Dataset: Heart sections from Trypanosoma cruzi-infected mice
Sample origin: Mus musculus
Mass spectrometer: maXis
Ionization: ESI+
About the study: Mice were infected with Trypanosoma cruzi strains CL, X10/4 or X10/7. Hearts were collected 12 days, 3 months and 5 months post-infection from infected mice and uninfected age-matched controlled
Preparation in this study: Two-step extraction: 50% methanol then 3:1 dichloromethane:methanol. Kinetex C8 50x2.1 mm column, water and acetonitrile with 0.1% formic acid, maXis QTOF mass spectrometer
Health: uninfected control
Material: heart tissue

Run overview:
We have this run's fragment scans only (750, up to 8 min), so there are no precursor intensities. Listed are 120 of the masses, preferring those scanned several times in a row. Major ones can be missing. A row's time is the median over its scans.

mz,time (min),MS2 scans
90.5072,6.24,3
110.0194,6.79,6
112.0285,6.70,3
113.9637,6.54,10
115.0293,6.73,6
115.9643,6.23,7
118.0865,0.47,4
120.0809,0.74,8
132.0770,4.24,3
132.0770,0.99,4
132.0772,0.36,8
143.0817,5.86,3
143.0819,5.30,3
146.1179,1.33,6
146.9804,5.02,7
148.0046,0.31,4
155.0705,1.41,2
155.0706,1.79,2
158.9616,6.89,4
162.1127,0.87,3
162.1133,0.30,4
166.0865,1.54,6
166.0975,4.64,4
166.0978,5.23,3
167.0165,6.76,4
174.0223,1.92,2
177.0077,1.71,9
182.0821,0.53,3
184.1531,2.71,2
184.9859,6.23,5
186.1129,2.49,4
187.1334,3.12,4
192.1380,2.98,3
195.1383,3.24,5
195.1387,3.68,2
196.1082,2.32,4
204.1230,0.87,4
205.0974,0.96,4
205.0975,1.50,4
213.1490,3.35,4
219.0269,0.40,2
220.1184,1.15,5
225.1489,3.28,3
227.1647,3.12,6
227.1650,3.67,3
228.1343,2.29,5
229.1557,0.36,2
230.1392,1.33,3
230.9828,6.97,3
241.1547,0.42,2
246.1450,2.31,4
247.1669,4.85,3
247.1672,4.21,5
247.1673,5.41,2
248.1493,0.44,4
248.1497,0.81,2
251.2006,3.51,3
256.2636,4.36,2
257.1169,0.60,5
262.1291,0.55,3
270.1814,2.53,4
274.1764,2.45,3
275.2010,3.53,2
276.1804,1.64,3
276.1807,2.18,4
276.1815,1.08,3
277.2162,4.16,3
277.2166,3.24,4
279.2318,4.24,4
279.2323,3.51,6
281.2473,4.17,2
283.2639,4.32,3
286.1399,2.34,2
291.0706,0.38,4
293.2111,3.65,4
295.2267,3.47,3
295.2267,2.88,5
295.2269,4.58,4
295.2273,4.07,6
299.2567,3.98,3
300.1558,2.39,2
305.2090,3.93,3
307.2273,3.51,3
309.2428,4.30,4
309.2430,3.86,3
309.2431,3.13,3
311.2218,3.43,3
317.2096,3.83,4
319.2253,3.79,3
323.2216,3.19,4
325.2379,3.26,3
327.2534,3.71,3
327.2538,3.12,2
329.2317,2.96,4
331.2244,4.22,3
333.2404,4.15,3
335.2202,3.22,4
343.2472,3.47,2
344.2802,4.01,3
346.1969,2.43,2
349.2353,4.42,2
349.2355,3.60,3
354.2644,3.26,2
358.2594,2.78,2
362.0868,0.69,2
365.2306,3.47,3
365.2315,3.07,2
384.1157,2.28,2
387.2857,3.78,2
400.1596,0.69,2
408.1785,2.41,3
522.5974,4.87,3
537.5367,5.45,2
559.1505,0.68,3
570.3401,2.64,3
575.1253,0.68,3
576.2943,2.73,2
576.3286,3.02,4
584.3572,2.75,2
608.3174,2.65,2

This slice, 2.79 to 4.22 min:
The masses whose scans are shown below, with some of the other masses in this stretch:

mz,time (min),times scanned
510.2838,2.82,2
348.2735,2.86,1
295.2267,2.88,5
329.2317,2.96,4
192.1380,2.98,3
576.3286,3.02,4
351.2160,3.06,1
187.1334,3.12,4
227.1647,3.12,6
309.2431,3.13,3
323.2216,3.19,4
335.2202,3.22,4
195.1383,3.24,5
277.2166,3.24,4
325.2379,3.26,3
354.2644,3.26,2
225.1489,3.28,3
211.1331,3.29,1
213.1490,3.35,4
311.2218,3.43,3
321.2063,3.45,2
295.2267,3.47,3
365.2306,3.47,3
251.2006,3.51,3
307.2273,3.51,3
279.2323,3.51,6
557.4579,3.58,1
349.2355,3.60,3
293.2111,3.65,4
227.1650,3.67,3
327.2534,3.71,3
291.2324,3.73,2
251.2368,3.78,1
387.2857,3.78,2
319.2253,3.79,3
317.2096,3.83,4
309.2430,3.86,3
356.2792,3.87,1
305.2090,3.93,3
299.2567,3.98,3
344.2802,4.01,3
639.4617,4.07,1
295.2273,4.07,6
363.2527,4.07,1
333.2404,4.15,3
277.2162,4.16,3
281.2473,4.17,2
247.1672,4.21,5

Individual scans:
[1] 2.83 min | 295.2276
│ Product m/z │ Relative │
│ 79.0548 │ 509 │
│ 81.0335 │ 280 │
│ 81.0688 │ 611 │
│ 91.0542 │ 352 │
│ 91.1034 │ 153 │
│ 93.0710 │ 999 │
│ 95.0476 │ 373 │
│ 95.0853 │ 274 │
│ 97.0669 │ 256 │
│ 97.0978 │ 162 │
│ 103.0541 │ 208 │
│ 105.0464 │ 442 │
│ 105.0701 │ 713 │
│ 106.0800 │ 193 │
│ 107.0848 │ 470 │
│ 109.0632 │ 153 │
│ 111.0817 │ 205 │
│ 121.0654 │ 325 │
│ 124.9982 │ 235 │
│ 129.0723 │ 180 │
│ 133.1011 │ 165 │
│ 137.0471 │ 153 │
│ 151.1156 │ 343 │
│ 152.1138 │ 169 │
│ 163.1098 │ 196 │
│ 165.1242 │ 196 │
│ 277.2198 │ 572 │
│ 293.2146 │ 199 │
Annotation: The ion is C18H31O3+.

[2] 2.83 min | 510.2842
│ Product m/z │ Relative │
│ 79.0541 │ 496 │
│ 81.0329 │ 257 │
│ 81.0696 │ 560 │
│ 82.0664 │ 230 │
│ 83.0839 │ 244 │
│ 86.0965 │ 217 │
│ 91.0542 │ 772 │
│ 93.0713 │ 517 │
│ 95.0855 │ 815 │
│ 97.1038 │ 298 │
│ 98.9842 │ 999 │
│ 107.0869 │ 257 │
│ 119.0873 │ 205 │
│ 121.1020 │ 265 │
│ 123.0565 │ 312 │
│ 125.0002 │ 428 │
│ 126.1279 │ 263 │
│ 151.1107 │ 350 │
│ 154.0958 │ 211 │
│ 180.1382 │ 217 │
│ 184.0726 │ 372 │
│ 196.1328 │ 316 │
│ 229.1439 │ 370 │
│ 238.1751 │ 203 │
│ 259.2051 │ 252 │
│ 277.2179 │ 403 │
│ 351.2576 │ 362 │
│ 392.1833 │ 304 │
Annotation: Small ions: 126.1279 C8H16N+, 121.1020 C9H13+, 107.0869 C8H11+, 93.0713 C7H9+, 86.0965 C5H12N+, 82.0664 C5H8N+. Candidate ion formulas, none certain: C23H45NO9P+, score 0.27.

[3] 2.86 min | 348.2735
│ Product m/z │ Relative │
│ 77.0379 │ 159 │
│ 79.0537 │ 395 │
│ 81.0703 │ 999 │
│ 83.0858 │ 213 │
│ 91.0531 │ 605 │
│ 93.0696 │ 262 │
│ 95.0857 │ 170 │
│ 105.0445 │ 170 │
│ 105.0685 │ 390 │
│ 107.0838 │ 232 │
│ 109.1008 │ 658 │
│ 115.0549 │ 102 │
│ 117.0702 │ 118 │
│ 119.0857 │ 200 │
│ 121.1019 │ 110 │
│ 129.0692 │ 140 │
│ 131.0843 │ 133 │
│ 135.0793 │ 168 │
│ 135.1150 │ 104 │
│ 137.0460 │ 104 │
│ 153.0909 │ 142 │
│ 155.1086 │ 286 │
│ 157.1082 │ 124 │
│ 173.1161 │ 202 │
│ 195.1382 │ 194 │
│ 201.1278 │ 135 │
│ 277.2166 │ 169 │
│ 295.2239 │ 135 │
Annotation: Ion C18H38NO5+, likely [M+NH4]+ of C18H34O5; structure open. (p = 0.96).
Fragment ions: m/z 77.0379 C6H5+; m/z 79.0537 C6H7+; m/z 81.0703 C6H9+; m/z 83.0858 C6H11+; m/z 91.0531 C7H7+; m/z 93.0696 C7H9+; m/z 95.0857 C7H11+; m/z 105.0685 C8H9+; m/z 109.1008 C8H13+; m/z 115.0549 C9H7+; m/z 117.0702 C9H9+; m/z 119.0857 C9H11+; m/z 121.1019 C9H13+; m/z 129.0692 C10H9+; m/z 131.0843 C10H11+; m/z 135.0793 C9H11O+; m/z 137.0460 C4H9O5+; m/z 153.0909 C9H13O2+; m/z 173.1161 C9H17O3+; m/z 277.2166 C18H29O2+

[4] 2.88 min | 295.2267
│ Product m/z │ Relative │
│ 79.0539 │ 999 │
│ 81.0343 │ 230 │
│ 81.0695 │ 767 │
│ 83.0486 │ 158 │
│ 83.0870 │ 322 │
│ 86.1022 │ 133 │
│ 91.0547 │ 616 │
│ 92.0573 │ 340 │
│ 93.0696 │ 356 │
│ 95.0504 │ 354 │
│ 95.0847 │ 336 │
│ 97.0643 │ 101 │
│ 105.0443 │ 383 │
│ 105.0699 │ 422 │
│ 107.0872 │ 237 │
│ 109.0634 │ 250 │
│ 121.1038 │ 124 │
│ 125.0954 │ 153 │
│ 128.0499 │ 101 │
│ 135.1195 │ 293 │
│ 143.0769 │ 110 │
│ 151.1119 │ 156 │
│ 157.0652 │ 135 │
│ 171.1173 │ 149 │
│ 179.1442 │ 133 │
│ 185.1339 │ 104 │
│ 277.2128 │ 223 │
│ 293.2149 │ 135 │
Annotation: Comes out with scan 3, and together they fit one molecule, C18H34O5, as [M+NH4]+ there and [M+H-2H2O]+ here. The ion is then C18H31O3+.
Fragment ions: m/z 79.0539 C6H7+; m/z 81.0343 C5H5O+; m/z 81.0695 C6H9+; m/z 83.0486 C5H7O+; m/z 83.0870 C6H11+; m/z 91.0547 C7H7+; m/z 93.0696 C7H9+; m/z 95.0504 C6H7O+; m/z 95.0847 C7H11+; m/z 97.0643 C6H9O+; m/z 105.0699 C8H9+; m/z 107.0872 C8H11+; m/z 109.0634 C7H9O+; m/z 125.0954 C8H13O+; m/z 151.1119 C10H15O+; m/z 179.1442 C12H19O+

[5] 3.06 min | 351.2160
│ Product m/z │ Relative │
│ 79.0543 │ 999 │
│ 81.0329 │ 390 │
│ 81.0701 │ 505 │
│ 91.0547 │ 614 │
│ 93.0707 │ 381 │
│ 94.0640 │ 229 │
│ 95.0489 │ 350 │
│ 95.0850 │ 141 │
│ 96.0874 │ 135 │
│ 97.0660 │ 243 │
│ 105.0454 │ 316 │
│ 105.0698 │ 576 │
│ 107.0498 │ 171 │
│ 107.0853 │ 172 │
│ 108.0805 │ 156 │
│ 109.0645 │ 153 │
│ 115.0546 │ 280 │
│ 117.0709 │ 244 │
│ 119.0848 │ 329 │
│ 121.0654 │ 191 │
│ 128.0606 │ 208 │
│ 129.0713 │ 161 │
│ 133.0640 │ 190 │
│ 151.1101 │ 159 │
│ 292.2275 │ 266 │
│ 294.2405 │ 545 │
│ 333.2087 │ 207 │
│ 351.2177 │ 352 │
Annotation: The ion is C18H32NaO5+. Another ion of the same compound would help confirm this. (p = 0.93).
Fragment ions: m/z 79.0543 C6H7+; m/z 81.0329 C5H5O+; m/z 81.0701 C6H9+; m/z 91.0547 C7H7+; m/z 93.0707 C7H9+; m/z 95.0489 C6H7O+; m/z 95.0850 C7H11+; m/z 97.0660 C6H9O+; m/z 105.0698 C8H9+; m/z 107.0498 C7H7O+; m/z 107.0853 C8H11+; m/z 109.0645 C7H9O+; m/z 115.0546 C9H7+; m/z 117.0709 C9H9+; m/z 121.0654 C8H9O+; m/z 129.0713 C10H9+; m/z 151.1101 C8H16NaO+; m/z 351.2177 precursor

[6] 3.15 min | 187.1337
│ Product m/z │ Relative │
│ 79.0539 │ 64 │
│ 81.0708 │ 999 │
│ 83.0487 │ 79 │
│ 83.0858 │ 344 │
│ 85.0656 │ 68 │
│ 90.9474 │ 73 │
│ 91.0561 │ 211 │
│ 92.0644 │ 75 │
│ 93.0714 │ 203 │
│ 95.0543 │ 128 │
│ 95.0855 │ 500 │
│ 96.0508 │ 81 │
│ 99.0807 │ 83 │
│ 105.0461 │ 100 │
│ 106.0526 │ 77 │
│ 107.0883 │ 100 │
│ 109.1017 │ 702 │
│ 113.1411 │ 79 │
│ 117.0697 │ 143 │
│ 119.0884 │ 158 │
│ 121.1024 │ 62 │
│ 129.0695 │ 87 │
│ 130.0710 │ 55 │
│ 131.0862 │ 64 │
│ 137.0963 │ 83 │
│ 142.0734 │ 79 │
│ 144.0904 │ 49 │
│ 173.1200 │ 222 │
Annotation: The ion is C10H19O3+. (p = 1.00).
Fragment ions: m/z 79.0539 C6H7+; m/z 81.0708 C6H9+; m/z 83.0487 C5H7O+; m/z 83.0858 C6H11+; m/z 85.0656 C5H9O+; m/z 93.0714 C7H9+; m/z 95.0855 C7H11+ (C3H8O3 lost); m/z 99.0807 C6H11O+ (C4H8O2 lost); m/z 109.1017 C8H13+ (C2H6O3 lost); m/z 117.0697 C9H9+; m/z 121.1024 C9H13+; m/z 137.0963 C9H13O+

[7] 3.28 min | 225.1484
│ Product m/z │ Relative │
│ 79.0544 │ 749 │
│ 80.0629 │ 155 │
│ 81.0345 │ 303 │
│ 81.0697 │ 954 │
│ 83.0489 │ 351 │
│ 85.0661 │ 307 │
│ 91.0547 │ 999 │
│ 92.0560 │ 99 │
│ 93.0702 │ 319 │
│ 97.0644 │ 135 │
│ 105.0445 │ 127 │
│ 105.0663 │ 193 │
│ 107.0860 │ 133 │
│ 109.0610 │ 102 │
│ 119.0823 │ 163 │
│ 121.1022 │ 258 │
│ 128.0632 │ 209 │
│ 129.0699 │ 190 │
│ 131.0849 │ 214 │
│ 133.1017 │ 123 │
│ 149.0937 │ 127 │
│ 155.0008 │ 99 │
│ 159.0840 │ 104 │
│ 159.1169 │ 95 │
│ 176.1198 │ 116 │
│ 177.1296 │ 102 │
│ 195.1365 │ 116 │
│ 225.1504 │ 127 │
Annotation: The ion is C13H21O3+. (p = 1.00).
Candidates for C13H20O3 [M+H]+, with the chance of each: Methyl jasmonate, CCC=CCC1C(=O)CCC1CC(=O)OC, p=0.46; something else, p=0.54
Fragment ions: m/z 79.0544 C6H7+; m/z 81.0345 C5H5O+; m/z 81.0697 C6H9+; m/z 83.0489 C5H7O+; m/z 85.0661 C5H9O+; m/z 91.0547 C7H7+; m/z 93.0702 C7H9+; m/z 97.0644 C6H9O+; m/z 107.0860 C8H11+; m/z 121.1022 C9H13+; m/z 129.0699 C10H9+; m/z 131.0849 C10H11+; m/z 133.1017 C10H13+ (C3H8O3 lost); m/z 159.1169 C12H15+; m/z 195.1365 C12H19O2+ (CH2O lost); m/z 225.1504 precursor

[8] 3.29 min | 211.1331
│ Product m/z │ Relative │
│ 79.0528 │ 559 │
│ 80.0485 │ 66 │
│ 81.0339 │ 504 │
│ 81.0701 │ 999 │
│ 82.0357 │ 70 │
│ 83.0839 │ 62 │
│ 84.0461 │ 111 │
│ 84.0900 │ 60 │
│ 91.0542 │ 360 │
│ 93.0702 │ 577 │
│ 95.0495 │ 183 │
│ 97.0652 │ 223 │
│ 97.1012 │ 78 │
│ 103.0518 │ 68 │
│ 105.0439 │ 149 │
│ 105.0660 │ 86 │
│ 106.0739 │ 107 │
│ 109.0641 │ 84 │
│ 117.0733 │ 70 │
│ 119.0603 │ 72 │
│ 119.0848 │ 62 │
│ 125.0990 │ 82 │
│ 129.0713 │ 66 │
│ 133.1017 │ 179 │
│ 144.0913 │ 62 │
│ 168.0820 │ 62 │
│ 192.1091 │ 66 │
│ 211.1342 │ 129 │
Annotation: The ion is C12H19O3+. (p = 1.00).
Fragment ions: m/z 79.0528 C6H7+; m/z 81.0339 C5H5O+; m/z 81.0701 C6H9+; m/z 91.0542 C7H7+; m/z 93.0702 C7H9+; m/z 95.0495 C6H7O+; m/z 97.0652 C6H9O+; m/z 97.1012 C7H13+; m/z 109.0641 C7H9O+; m/z 119.0848 C9H11+ (C3H8O3 lost); m/z 129.0713 C10H9+; m/z 133.1017 C10H13+ (C2H6O3 lost); m/z 211.1342 precursor

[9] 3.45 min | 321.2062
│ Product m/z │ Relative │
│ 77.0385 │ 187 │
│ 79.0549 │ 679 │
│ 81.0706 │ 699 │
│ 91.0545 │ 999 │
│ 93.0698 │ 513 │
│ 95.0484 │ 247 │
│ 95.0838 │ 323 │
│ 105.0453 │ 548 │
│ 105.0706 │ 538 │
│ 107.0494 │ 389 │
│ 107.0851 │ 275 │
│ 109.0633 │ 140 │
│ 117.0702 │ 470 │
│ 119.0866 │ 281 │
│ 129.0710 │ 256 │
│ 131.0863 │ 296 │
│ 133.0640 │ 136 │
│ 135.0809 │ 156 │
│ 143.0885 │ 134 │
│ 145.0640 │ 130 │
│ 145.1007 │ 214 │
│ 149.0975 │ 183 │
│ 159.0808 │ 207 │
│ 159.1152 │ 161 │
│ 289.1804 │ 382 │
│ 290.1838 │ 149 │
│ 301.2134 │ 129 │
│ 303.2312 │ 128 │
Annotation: The ion is C19H29O4+. (p = 1.00).
Fragment ions: m/z 77.0385 C6H5+; m/z 79.0549 C6H7+; m/z 81.0706 C6H9+; m/z 91.0545 C7H7+; m/z 93.0698 C7H9+; m/z 95.0484 C6H7O+; m/z 105.0706 C8H9+; m/z 107.0494 C7H7O+; m/z 107.0851 C8H11+; m/z 109.0633 C7H9O+; m/z 117.0702 C9H9+; m/z 119.0866 C9H11+; m/z 129.0710 C10H9+; m/z 131.0863 C10H11+; m/z 133.0640 C9H9O+; m/z 135.0809 C9H11O+; m/z 145.0640 C10H9O+; m/z 145.1007 C11H13+; m/z 149.0975 C10H13O+; m/z 159.0808 C11H11O+; m/z 289.1804 C18H25O3+ (CH4O lost)

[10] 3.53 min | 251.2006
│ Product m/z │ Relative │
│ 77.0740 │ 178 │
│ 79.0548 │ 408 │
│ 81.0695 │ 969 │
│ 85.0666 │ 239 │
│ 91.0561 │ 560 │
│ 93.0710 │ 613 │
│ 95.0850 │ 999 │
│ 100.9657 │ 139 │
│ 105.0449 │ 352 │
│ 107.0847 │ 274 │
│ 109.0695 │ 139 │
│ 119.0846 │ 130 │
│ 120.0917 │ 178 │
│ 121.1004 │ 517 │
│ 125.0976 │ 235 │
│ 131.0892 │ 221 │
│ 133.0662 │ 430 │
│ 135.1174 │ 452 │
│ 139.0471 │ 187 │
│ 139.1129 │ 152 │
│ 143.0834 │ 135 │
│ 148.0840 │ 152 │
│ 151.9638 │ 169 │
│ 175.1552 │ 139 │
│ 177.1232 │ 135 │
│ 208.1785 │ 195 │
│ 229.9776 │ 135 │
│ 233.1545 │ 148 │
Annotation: The ion is C16H27O2+. (p = 0.92).
Fragment ions: m/z 79.0548 C6H7+; m/z 81.0695 C6H9+; m/z 93.0710 C7H9+; m/z 95.0850 C7H11+; m/z 107.0847 C8H11+; m/z 119.0846 C9H11+; m/z 121.1004 C9H13+; m/z 125.0976 C8H13O+; m/z 133.0662 C9H9O+; m/z 135.1174 C10H15+; m/z 139.1129 C9H15O+

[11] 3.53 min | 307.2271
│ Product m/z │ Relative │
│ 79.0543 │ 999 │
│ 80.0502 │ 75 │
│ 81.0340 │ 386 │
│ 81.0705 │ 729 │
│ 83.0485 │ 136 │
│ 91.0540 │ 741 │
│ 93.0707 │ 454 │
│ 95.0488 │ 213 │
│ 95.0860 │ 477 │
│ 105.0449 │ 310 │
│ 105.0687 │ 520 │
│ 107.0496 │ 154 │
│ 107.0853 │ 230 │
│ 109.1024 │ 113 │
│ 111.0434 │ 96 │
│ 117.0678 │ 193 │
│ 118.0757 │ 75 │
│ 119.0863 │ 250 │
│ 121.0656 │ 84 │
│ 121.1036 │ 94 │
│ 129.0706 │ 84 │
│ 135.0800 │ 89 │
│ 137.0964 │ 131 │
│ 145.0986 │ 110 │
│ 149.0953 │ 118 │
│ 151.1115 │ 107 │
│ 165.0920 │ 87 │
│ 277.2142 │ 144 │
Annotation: The ion is C19H31O3+. (p = 1.00).
Fragment ions: m/z 79.0543 C6H7+; m/z 81.0340 C5H5O+; m/z 81.0705 C6H9+; m/z 83.0485 C5H7O+; m/z 91.0540 C7H7+; m/z 93.0707 C7H9+; m/z 95.0488 C6H7O+; m/z 95.0860 C7H11+; m/z 105.0687 C8H9+; m/z 107.0496 C7H7O+; m/z 107.0853 C8H11+; m/z 109.1024 C8H13+; m/z 111.0434 C6H7O2+; m/z 119.0863 C9H11+; m/z 121.0656 C8H9O+; m/z 129.0706 C10H9+; m/z 135.0800 C9H11O+; m/z 137.0964 C9H13O+; m/z 149.0953 C10H13O+; m/z 151.1115 C10H15O+; m/z 165.0920 C10H13O2+; m/z 277.2142 C18H29O2+ (CH2O lost)

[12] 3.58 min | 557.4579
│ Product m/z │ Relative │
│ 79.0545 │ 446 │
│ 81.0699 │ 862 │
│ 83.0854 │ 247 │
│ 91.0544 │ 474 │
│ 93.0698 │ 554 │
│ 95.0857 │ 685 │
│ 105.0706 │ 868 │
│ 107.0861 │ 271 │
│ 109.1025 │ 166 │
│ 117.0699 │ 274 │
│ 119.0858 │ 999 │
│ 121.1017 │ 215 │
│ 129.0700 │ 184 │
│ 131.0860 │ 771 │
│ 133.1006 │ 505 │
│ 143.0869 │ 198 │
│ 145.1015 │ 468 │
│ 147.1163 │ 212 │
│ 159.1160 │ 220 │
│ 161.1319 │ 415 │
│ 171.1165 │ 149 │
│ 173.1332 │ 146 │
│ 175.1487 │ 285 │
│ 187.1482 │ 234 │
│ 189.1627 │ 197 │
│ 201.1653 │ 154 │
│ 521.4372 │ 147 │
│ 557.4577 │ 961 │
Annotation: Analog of DG 36:6; mass difference -56.0262, -C3H4O. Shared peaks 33, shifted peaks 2. That gives C36H60O4 ([M+H]+). The formula is firmer than the structure.
Fragment ions: m/z 79.0545 C6H7+; m/z 81.0699 C6H9+; m/z 83.0854 C6H11+; m/z 91.0544 C7H7+; m/z 93.0698 C7H9+; m/z 95.0857 C7H11+; m/z 105.0706 C8H9+; m/z 107.0861 C8H11+; m/z 109.1025 C8H13+; m/z 117.0699 C9H9+; m/z 119.0858 C9H11+; m/z 121.1017 C9H13+; m/z 131.0860 C10H11+; m/z 133.1006 C10H13+; m/z 143.0869 C11H11+; m/z 145.1015 C11H13+; m/z 147.1163 C11H15+; m/z 159.1160 C12H15+; m/z 161.1319 C12H17+; m/z 171.1165 C13H15+; m/z 173.1332 C13H17+; m/z 175.1487 C13H19+; m/z 187.1482 C14H19+; m/z 189.1627 C14H21+; m/z 201.1653 C15H21+; m/z 557.4577 precursor

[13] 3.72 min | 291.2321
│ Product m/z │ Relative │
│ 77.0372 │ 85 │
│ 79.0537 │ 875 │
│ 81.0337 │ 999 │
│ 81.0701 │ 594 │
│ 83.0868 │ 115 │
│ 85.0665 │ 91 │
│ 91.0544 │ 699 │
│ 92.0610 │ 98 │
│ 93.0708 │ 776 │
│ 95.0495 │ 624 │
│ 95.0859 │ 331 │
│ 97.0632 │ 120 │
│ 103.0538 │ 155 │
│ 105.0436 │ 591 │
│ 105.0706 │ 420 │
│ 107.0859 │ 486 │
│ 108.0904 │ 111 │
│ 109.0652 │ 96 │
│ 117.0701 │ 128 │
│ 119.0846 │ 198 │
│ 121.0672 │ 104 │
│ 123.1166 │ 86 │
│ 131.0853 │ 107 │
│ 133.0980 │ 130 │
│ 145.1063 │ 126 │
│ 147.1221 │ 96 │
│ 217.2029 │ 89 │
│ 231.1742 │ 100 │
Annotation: The ion is C19H31O2+. (p = 1.00).
Fragment ions: m/z 77.0372 C6H5+; m/z 79.0537 C6H7+; m/z 81.0337 C5H5O+; m/z 81.0701 C6H9+; m/z 83.0868 C6H11+; m/z 85.0665 C5H9O+; m/z 91.0544 C7H7+; m/z 93.0708 C7H9+; m/z 95.0495 C6H7O+; m/z 95.0859 C7H11+; m/z 103.0538 C8H7+; m/z 105.0706 C8H9+; m/z 107.0859 C8H11+; m/z 109.0652 C7H9O+; m/z 117.0701 C9H9+; m/z 119.0846 C9H11+; m/z 123.1166 C9H15+; m/z 131.0853 C10H11+; m/z 231.1742 C16H23O+ (C3H8O lost)

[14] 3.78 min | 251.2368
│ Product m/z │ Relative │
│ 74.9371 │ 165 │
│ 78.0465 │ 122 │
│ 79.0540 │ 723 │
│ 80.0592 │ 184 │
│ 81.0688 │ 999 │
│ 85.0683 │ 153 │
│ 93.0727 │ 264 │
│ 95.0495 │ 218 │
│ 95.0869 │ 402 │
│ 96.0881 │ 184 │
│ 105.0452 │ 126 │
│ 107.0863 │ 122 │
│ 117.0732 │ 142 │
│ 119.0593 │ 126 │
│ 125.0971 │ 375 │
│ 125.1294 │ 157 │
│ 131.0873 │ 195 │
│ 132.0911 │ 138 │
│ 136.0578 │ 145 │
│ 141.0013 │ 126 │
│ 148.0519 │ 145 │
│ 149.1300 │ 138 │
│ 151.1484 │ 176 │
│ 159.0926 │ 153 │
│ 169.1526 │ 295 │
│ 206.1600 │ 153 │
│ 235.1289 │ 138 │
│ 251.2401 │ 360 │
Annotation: The ion is C17H31O+.

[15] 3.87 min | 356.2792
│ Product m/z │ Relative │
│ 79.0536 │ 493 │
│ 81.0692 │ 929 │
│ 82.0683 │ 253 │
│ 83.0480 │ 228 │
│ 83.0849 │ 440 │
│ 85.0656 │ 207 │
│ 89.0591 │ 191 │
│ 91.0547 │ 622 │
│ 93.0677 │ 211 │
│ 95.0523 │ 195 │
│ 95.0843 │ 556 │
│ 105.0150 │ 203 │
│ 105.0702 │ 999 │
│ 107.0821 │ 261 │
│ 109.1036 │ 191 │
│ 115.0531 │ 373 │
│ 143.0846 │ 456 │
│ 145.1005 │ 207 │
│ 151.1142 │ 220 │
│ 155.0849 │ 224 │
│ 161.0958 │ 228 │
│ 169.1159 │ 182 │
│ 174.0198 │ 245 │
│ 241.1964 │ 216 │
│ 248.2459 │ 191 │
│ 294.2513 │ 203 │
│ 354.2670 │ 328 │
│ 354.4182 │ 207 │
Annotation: Ion formula probably C20H38NO4+. (p = 0.71).
Fragment ions: m/z 79.0536 C6H7+; m/z 81.0692 C6H9+; m/z 83.0480 C5H7O+; m/z 83.0849 C6H11+; m/z 85.0656 C5H9O+; m/z 91.0547 C7H7+; m/z 95.0843 C7H11+; m/z 105.0702 C8H9+; m/z 115.0531 C9H7+; m/z 143.0846 C11H11+; m/z 145.1005 C11H13+; m/z 155.0849 C12H11+; m/z 161.0958 C11H13O+; m/z 241.1964 C18H25+

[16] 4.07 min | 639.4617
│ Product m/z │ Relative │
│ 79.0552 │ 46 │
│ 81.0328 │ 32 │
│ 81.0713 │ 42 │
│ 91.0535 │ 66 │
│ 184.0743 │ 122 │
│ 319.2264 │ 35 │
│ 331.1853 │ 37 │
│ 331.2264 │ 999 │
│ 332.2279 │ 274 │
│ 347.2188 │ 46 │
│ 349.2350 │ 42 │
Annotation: Ion formula probably C38H64NaO6+. (p = 0.84).
Fragment ions: m/z 79.0552 C6H7+; m/z 81.0713 C6H9+

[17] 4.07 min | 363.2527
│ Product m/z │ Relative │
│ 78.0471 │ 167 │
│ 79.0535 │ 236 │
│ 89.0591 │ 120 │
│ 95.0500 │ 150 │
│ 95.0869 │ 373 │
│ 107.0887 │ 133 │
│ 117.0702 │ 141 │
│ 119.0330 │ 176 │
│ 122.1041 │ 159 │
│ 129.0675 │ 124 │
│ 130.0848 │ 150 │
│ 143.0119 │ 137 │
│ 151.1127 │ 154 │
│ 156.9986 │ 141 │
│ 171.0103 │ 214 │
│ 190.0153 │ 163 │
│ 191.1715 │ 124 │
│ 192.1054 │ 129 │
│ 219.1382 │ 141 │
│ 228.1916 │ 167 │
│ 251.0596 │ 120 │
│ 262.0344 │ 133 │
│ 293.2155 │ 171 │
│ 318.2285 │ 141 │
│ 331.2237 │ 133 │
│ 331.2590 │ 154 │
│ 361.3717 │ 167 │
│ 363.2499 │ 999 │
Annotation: Ion formula probably C22H35O4+.

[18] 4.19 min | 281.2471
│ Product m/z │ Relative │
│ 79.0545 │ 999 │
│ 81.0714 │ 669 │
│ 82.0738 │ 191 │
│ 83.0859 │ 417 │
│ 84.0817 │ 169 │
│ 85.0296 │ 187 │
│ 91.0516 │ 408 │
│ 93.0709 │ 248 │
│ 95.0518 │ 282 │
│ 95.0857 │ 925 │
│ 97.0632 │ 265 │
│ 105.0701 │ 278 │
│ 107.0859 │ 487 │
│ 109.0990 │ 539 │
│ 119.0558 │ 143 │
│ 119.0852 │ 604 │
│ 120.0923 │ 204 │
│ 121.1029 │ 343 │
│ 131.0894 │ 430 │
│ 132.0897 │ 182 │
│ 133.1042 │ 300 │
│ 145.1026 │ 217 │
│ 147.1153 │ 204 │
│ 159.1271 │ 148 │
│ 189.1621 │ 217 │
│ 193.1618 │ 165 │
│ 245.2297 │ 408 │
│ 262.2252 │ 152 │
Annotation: Small ions: 121.1029 C9H13+, 107.0859 C8H11+, 95.0857 C7H11+, 93.0709 C7H9+, 85.0296 C4H5O2+, 83.0859 C6H11+, 81.0714 C6H9+, 79.0545 C6H7+.

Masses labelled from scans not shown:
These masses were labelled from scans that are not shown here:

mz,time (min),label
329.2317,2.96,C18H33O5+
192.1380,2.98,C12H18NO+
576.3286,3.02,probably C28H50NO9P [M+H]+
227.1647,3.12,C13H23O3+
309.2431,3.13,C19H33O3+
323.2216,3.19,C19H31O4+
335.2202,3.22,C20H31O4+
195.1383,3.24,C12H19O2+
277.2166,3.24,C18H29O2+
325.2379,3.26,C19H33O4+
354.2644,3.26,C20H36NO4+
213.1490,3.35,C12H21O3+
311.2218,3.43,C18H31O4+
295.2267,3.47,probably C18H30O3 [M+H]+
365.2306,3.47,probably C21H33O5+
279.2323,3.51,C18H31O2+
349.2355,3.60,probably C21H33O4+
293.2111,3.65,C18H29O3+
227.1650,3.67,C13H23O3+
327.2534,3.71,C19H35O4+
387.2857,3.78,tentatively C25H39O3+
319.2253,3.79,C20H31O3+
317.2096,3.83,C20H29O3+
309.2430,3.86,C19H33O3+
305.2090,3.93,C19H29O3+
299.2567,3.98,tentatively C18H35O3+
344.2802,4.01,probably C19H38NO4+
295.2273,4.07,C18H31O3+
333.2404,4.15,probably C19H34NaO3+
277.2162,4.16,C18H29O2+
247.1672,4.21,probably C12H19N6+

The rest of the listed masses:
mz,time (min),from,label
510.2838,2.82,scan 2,unknown
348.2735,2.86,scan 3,probably C18H34O5 [M+NH4]+
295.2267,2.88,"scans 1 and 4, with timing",probably [M+H-2H2O]+ of the molecule that gives 348.2735 (C18H34O5)
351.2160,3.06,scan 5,probably C18H32NaO5+
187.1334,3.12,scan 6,C10H19O3+
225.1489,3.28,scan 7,C13H21O3+
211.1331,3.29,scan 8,C12H19O3+
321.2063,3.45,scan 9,C19H29O4+
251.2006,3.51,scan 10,C16H27O2+
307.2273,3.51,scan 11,C19H31O3+
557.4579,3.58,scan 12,probably C36H60O4 [M+H]+
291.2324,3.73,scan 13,C19H31O2+
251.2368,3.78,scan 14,probably C17H31O+
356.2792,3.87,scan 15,tentatively C20H38NO4+
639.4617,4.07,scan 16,tentatively C38H64NaO6+
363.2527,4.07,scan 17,tentatively C22H35O4+
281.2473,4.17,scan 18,unknown

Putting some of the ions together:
- At 2.86 min, 2 masses probably come from one molecule, C18H34O5: 348.2735 [M+NH4]+ and 295.2267 [M+H-2H2O]+.